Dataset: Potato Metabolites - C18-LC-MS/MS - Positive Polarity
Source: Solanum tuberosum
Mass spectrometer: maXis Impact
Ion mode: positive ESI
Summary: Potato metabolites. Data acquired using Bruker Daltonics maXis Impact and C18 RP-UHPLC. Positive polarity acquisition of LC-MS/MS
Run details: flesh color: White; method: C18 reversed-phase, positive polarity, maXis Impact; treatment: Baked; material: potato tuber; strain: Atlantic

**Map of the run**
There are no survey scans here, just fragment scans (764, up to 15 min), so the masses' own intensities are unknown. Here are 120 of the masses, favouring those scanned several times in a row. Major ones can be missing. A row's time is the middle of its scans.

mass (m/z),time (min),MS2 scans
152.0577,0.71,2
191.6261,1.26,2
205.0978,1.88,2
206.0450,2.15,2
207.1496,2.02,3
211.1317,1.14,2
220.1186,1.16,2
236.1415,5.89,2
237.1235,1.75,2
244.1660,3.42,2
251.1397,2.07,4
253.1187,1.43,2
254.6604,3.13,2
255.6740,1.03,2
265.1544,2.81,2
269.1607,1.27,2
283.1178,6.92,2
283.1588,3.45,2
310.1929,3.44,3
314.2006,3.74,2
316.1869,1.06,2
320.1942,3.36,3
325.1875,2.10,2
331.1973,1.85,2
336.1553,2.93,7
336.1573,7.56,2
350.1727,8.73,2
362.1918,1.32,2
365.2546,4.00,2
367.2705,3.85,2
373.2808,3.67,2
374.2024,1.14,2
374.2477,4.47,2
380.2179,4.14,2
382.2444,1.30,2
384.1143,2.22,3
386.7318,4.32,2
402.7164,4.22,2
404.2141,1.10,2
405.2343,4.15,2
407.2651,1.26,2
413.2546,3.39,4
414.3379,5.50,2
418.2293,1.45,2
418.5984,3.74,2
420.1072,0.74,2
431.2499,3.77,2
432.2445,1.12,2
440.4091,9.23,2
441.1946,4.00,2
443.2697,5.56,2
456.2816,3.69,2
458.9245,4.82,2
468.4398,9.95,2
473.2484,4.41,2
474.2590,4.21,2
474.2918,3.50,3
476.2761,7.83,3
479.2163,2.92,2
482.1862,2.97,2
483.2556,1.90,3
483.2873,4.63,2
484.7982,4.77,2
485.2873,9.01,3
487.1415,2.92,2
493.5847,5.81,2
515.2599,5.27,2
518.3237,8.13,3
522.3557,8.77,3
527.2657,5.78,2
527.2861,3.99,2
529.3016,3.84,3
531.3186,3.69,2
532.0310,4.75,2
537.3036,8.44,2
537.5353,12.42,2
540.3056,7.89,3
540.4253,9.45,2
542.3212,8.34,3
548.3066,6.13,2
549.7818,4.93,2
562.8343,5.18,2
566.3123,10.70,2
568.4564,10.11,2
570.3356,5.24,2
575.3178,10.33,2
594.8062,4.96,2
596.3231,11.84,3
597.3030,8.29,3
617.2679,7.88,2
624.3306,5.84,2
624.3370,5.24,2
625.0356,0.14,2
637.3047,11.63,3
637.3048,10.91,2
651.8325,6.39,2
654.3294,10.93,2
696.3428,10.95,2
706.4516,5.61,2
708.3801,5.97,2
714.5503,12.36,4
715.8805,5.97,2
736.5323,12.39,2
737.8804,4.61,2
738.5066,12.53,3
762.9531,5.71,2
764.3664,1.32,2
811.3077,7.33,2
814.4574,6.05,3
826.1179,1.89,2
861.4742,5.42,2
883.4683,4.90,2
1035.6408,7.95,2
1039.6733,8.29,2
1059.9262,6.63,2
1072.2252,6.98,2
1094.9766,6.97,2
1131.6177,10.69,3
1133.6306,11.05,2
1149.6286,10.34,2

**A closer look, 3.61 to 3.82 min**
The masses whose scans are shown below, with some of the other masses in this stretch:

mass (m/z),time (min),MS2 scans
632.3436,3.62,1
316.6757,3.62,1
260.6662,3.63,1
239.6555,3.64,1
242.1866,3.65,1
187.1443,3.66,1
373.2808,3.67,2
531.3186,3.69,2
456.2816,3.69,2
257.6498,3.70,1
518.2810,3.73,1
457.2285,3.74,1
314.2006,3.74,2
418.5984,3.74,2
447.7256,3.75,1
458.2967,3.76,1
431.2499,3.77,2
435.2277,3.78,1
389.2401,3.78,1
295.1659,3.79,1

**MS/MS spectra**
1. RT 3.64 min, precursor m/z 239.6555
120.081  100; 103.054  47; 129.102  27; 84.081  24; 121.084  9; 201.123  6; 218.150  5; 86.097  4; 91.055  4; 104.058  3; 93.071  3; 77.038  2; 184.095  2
No formula scored well. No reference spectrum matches.

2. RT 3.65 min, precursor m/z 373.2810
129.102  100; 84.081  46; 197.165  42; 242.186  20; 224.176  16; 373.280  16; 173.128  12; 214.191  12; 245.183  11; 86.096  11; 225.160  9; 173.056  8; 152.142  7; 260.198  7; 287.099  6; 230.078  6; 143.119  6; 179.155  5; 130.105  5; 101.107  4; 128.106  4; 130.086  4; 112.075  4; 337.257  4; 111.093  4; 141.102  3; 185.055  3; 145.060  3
Tentatively Leu-Lys-Leu, CC(C)CC(N)C(=O)NC(CCCCN)C(=O)NC(CC(C)C)C(=O)O or a related isomer (C18H36N4O4, [M+H]+). Likely class: Polypeptides.
Peak formulas, by exact mass: 84.081 C5H10N+; 86.096 C5H12N+; 101.107 C5H13N2+; 128.106 C7H14NO+; 152.142 C10H18N+; 173.056 C6H9N2O4+; 173.128 C8H17N2O2+; 179.155 C11H19N2+; 197.165 C11H21N2O+; 214.191 C11H24N3O+; 224.176 C12H22N3O+; 225.160 C12H21N2O2+; 242.186 C12H24N3O2+; 373.280 C18H37N4O4+ (precursor)

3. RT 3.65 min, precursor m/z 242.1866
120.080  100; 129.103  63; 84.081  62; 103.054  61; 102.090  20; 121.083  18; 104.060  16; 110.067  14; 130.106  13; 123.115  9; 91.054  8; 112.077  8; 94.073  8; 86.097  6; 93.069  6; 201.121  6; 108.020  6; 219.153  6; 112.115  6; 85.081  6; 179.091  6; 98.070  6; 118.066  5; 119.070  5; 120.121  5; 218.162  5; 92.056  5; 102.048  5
Low-mass fragments fit 112.077 C6H10NO+, 86.097 C5H12N+, 84.081 C5H10N+. Often a marker: 84.081 (lysine or pipecolate immonium); isomers are possible. Formula candidates: C12H24N3O2+ 0.34. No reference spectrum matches.

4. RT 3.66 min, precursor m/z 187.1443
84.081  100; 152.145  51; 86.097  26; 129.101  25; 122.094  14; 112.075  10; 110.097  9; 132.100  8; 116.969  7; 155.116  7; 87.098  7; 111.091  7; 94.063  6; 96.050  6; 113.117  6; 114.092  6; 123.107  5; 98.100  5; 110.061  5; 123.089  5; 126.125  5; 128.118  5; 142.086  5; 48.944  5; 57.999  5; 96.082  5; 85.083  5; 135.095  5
Ion formula probably C9H19N2O2+.
Peak formulas, by exact mass: 84.081 C5H10N+; 86.097 C5H12N+; 96.082 C6H10N+ loss of C3H9NO2; 110.061 C6H8NO+; 110.097 C7H12N+ loss of C2H7NO2; 111.091 C6H11N2+ loss of C3H8O2; 112.075 C6H10NO+ loss of C3H9NO; 114.092 C6H12NO+ loss of C3H7NO; 142.086 C7H12NO2+ loss of C2H7N

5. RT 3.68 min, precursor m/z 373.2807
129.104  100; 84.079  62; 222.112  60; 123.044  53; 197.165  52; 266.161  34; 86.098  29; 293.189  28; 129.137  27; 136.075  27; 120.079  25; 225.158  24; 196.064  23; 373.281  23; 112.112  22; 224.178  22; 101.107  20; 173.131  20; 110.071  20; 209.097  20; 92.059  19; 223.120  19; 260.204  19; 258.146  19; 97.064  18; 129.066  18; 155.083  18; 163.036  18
Tentatively Leu-Lys-Leu, CC(C)CC(N)C(=O)NC(CCCCN)C(=O)NC(CC(C)C)C(=O)O or a related isomer (C18H36N4O4, [M+H]+). A better scan would help confirm this.
Peak formulas, by exact mass: 86.098 C5H12N+; 97.064 C6H9O+; 101.107 C5H13N2+; 110.071 C5H8N3+; 112.112 C7H14N+; 123.044 C7H7O2+; 129.066 C5H9N2O2+; 129.137 C7H17N2+; 155.083 C7H11N2O2+; 173.131 C13H17+; 197.165 C11H21N2O+; 225.158 C7H21N4O4+; 258.146 C11H20N3O4+; 373.281 C18H37N4O4+ (precursor)

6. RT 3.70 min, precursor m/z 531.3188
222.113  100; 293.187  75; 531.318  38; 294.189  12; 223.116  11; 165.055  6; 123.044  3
[M+H]+ of C28H42N4O6, probably Kukoamine A, O=C(CCc1ccc(O)c(O)c1)NCCCNCCCCNCCCNC(=O)CCc1ccc(O)c(O)c1. Likely class: Phenols.
Peak formulas, by exact mass: 165.055 C9H9O3+ (*C(=O)CCc1ccc(O)c(O)c1); 222.113 C12H16NO3+ (*CCCNC(=O)CCc1ccc(O)c(O)c1); 293.187 C16H25N2O3+ (*CCCCNCCCNC(=O)CCc1ccc(O)c(O)c1); 531.318 C28H43N4O6+ (precursor)
Structure candidates for C28H42N4O6 [M+H]+, most likely first: 0.80 Kukoamine A, O=C(CCc1ccc(O)c(O)c1)NCCCNCCCCNCCCNC(=O)CCc1ccc(O)c(O)c1; 0.14 Kukoamine B, NCCCN(CCCCNCCCNC(=O)CCc1ccc(O)c(O)c1)C(=O)CCc1ccc(O)c(O)c1; 0.06 none of these

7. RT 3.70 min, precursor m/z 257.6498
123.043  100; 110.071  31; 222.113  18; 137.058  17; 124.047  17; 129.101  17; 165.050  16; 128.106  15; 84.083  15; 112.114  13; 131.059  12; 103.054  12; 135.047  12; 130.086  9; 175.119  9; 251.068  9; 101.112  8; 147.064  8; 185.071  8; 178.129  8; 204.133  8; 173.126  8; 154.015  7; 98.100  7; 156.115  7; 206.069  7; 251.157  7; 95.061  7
No formula scored well. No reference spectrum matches.

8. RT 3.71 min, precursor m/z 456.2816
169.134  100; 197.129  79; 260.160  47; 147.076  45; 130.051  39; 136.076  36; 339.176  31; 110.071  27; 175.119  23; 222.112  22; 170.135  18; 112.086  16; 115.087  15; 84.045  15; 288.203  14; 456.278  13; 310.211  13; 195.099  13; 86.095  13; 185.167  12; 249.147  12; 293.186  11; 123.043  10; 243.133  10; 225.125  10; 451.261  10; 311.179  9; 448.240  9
C21H38N5O6+; most likely C21H37N5O6 as [M+H]+. No structure assigned. A better scan would help confirm this.
Peak formulas, by exact mass: 84.045 C4H6NO+; 86.095 C5H12N+; 110.071 C5H8N3+; 112.086 C5H10N3+; 115.087 C5H11N2O+; 130.051 C5H8NO3+; 136.076 C8H10NO+; 147.076 C5H11N2O3+; 169.134 C9H17N2O+; 175.119 C6H15N4O2+; 195.099 C6H15N2O5+; 197.129 C10H17N2O2+; 222.112 C12H16NO3+; 243.133 C11H19N2O4+; 260.160 C11H22N3O4+; 288.203 C12H26N5O3+; 293.186 C16H25N2O3+; 310.211 C16H28N3O3+; 456.278 C21H38N5O6+ (precursor)

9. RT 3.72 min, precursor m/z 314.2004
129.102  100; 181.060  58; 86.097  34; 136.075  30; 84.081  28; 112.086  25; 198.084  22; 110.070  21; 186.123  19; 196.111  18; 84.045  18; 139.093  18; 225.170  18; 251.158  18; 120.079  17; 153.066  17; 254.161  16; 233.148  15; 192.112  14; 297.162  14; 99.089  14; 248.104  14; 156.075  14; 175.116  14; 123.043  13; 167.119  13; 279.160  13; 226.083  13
Low-mass fragments fit 167.119 C9H15N2O+, 86.097 C5H12N+, 84.081 C5H10N+, 84.045 C4H6NO+. Often a marker: 86.097 (leucine or isoleucine immonium), 84.081 (lysine or pipecolate immonium), 84.045 (glutamate or glutamine fragment); isomers are possible. No formula scored well. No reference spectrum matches.

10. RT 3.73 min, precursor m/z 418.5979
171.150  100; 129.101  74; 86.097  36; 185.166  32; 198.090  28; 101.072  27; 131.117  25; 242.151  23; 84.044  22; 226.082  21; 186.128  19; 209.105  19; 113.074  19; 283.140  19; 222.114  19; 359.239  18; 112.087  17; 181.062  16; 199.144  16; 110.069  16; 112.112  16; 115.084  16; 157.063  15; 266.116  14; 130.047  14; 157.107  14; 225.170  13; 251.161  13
Low-mass fragments fit 112.112 C7H14N+, 101.072 C4H9N2O+, 86.097 C5H12N+. Often a marker: 86.097 (leucine or isoleucine immonium); isomers are possible. No formula scored well. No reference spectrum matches.

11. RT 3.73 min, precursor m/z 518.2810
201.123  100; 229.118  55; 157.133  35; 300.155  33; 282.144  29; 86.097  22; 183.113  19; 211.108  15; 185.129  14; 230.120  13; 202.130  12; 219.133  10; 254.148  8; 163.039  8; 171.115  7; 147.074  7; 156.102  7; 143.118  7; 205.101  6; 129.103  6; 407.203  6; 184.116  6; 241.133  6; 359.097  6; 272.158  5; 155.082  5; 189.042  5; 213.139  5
C22H40N5O9+; most likely C22H39N5O9 as [M+H]+. No structure assigned.
Peak formulas, by exact mass: 86.097 C5H12N+; 143.118 C7H15N2O+; 155.082 C7H11N2O2+; 156.102 C8H14NO2+; 157.133 C8H17N2O+; 163.039 C9H7O3+; 183.113 C9H15N2O2+; 185.129 C9H17N2O2+; 201.123 C9H17N2O3+; 202.130 C7H16N5O2+; 205.101 C16H13+; 211.108 C10H15N2O3+; 213.139 C14H17N2+; 219.133 C9H19N2O4+; 229.118 C10H17N2O4+; 241.133 C15H17N2O+; 254.148 C12H20N3O3+; 272.158 C7H22N5O6+; 282.144 C13H20N3O4+; 300.155 C13H22N3O5+; 407.203 C17H31N2O9+

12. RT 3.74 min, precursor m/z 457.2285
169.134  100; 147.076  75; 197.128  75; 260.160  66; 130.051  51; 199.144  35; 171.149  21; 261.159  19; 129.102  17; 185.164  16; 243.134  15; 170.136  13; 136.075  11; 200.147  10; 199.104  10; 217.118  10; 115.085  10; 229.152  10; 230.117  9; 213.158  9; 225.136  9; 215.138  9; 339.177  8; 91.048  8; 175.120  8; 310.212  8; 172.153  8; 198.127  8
Ion formula probably C18H34N4NaO8+. This ion alone may not settle the call.
Peak formulas, by exact mass: 130.051 C5H8NO3+; 147.076 C5H11N2O3+; 169.134 C9H17N2O+; 171.149 C9H19N2O+; 185.164 C10H21N2O+; 197.128 C10H17N2O2+; 198.127 C14H16N+; 229.152 C9H22N2NaO3+

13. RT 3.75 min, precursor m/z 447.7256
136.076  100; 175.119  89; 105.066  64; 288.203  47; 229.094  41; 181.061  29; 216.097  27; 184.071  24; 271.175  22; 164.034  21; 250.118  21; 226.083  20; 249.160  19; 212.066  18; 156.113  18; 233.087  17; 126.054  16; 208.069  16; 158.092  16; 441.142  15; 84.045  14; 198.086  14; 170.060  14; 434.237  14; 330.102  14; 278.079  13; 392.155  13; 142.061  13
Low-mass fragments fit 84.045 C4H6NO+. No formula scored well. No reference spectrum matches.

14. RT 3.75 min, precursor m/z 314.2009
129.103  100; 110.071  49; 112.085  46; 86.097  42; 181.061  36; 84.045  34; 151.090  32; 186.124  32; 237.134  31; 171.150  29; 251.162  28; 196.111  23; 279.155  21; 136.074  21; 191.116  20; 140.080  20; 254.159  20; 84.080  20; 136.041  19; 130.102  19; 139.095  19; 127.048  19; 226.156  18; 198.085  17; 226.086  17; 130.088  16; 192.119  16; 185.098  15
Low-mass fragments fit 171.150 C9H19N2O+, 86.097 C5H12N+, 84.080 C5H10N+, 84.045 C4H6NO+. Often a marker: 86.097 (leucine or isoleucine immonium), 84.080 (lysine or pipecolate immonium), 84.045 (glutamate or glutamine fragment); isomers are possible. No formula scored well. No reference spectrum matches.

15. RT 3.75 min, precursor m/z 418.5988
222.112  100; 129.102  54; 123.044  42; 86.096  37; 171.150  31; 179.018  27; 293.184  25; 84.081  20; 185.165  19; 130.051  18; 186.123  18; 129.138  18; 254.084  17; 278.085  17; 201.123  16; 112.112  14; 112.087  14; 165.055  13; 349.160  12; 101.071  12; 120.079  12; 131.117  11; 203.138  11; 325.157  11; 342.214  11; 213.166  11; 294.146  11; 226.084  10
Low-mass fragments fit 129.138 C7H17N2+, 112.112 C7H14N+, 101.071 C4H9N2O+, 86.096 C5H12N+, 84.081 C5H10N+. Often a marker: 86.096 (leucine or isoleucine immonium), 84.081 (lysine or pipecolate immonium); isomers are possible. No formula scored well. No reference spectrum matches.

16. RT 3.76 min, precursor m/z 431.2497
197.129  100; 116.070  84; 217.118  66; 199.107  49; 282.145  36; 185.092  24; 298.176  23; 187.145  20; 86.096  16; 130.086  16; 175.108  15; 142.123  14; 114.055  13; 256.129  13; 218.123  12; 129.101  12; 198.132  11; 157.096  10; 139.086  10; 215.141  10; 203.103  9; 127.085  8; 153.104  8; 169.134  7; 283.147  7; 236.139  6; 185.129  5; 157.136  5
C19H35N4O7+; most likely C19H34N4O7 as [M+H]+. No structure assigned.
Peak formulas, by exact mass: 86.096 C5H12N+; 114.055 C5H8NO2+; 116.070 C5H10NO2+; 127.085 C6H11N2O+; 130.086 C6H12NO2+; 139.086 C7H11N2O+; 142.123 C8H16NO+; 157.096 C7H13N2O2+; 169.134 C9H17N2O+; 175.108 C7H15N2O3+; 185.092 C8H13N2O3+; 185.129 C9H17N2O2+; 187.145 C9H19N2O2+; 197.129 C10H17N2O2+; 199.107 C9H15N2O3+; 203.103 C8H15N2O4+; 217.118 C9H17N2O4+; 236.139 C12H18N3O2+; 256.129 C11H18N3O4+; 282.145 C13H20N3O4+; 298.176 C14H24N3O4+
Structure candidates for C19H34N4O7 [M+H]+, most likely first: 0.07 CC(C)CC(N)C(=O)NC(C(=O)NC(C(=O)N1CCCC1C(=O)O)C(C)O)C(C)O (in silico); 0.04 CCC(C)C(N)C(=O)NC(C(=O)NC(C(=O)N1CCCC1C(=O)O)C(C)O)C(C)O (in silico); 0.89 none of these

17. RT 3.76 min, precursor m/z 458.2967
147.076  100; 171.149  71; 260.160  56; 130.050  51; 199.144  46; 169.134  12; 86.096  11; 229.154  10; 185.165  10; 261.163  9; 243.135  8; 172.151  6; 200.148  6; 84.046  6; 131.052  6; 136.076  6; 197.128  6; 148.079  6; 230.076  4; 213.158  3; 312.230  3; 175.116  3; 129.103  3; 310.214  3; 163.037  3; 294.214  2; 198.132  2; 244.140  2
Tentatively CCC(C)C(NC(=O)C(NC(=O)C(N)C(C)C)C(C)C)C(=O)NC(CCC(N)=O)C(=O)O or a related isomer (C21H39N5O6, [M+H]+).
Peak formulas, by exact mass: 86.096 C5H12N+; 130.050 C5H8NO3+; 136.076 C8H10NO+; 147.076 C5H11N2O3+; 169.134 C9H17N2O+; 171.149 C9H19N2O+; 185.165 C10H21N2O+; 197.128 C10H17N2O2+; 199.144 C10H19N2O2+; 229.154 C11H21N2O3+; 243.135 C11H19N2O4+; 260.160 C11H22N3O4+

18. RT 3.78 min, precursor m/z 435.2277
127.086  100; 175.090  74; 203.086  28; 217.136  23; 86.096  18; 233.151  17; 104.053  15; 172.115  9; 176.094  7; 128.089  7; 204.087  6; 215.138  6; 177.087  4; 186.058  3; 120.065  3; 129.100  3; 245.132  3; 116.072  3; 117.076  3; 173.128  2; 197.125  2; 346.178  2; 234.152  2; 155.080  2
C18H35N4O6S+; most likely C18H34N4O6S as [M+H]+. No structure assigned. Likely class: Polypeptides.
Peak formulas, by exact mass: 86.096 C5H12N+; 104.053 C4H10NS+; 127.086 C6H11N2O+; 172.115 C9H18NS+; 175.090 C7H15N2OS+; 177.087 C6H13N2O4+; 215.138 C10H19N2O3+; 217.136 C10H21N2OS+; 233.151 C10H21N2O4+
Structure candidates for C18H34N4O6S [M+H]+, most likely first: 0.09 CSCCC(NC(=O)C(C)N)C(=O)NC(CC(C)C)C(=O)NC(C(=O)O)C(C)O (in silico); 0.04 CCC(C)C(NC(=O)C(CCSC)NC(=O)C(C)N)C(=O)NC(C(=O)O)C(C)O (in silico); 0.87 none of these

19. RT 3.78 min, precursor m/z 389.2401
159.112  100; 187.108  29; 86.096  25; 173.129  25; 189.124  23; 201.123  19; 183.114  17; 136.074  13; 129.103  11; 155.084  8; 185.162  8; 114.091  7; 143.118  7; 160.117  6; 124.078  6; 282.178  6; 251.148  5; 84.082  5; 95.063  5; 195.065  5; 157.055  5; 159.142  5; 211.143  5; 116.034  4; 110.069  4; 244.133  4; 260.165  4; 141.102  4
C17H33N4O6+; most likely C17H32N4O6 as [M+H]+. No structure assigned.
Peak formulas, by exact mass: 84.082 C5H10N+; 86.096 C5H12N+; 114.091 C6H12NO+; 116.034 C4H6NO3+; 141.102 C7H13N2O+; 143.118 C7H15N2O+; 155.084 C12H11+; 159.112 C7H15N2O2+; 173.129 C8H17N2O2+; 183.114 C9H15N2O2+; 187.108 C8H15N2O3+; 189.124 C8H17N2O3+; 201.123 C9H17N2O3+; 211.143 C11H19N2O2+; 244.133 C15H18NO2+; 260.165 C16H22NO2+
Structure candidates for C17H32N4O6 [M+H]+, most likely first: 0.10 CCC(C)C(NC(=O)C(N)CO)C(=O)NC(C(=O)NC(C)C(=O)O)C(C)C; 0.05 CC(C)CC(N)C(=O)NC(CO)C(=O)NC(C(=O)NC(C)C(=O)O)C(C)C (in silico); 0.03 CCC(C)C(N)C(=O)NC(CO)C(=O)NC(C(=O)NC(C)C(=O)O)C(C)C (in silico); 0.82 none of these

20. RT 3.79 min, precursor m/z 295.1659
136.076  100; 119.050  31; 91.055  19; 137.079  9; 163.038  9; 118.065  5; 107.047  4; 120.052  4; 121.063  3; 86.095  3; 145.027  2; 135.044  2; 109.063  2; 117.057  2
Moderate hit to H-Tyr-Leu-OH, CC(C)CC(NC(=O)C(N)Cc1ccc(O)cc1)C(=O)O; C15H22N2O4 as [M+H]+. The formula is firmer than the structure. The spectrum does not separate it from H-Tyr-Ile-OH (CCC(C)C(NC(=O)C(N)Cc1ccc(O)cc1)C(=O)O). (Organic acids and derivatives / Carboxylic acids and derivatives).
Peak formulas, by exact mass: 91.055 C7H7+; 119.050 C8H7O+; 121.063 C8H9O+; 136.076 C8H10NO+

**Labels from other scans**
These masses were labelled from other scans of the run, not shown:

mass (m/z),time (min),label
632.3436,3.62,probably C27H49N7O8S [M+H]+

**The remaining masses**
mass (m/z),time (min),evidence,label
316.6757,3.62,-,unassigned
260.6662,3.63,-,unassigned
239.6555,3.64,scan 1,unassigned
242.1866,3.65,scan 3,unassigned
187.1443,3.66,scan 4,tentatively C9H19N2O2+
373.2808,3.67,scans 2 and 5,"tentatively Leu-Lys-Leu or an isomer, C18H36N4O4 [M+H]+"
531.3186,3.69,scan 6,"likely Kukoamine A, C28H42N4O6 [M+H]+"
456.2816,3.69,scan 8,probably C21H37N5O6 [M+H]+
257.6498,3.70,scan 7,unassigned
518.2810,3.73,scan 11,probably C22H39N5O9 [M+H]+
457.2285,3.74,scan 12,tentatively C18H34N4NaO8+
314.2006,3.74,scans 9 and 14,unassigned
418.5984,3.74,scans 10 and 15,unassigned
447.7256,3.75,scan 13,unassigned
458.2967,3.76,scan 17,"tentatively CCC(C)C(NC(=O)C(NC(=O)C(N)C(C)C)C(C)C)C(=O)NC(CCC(N)=O)C(=O)O or an isomer, C21H39N5O6 [M+H]+"
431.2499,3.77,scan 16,probably C19H34N4O7 [M+H]+
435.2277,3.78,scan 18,probably C18H34N4O6S [M+H]+
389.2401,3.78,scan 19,probably C17H32N4O6 [M+H]+
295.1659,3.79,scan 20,"tentatively H-Tyr-Leu-OH or an isomer, C15H22N2O4 [M+H]+"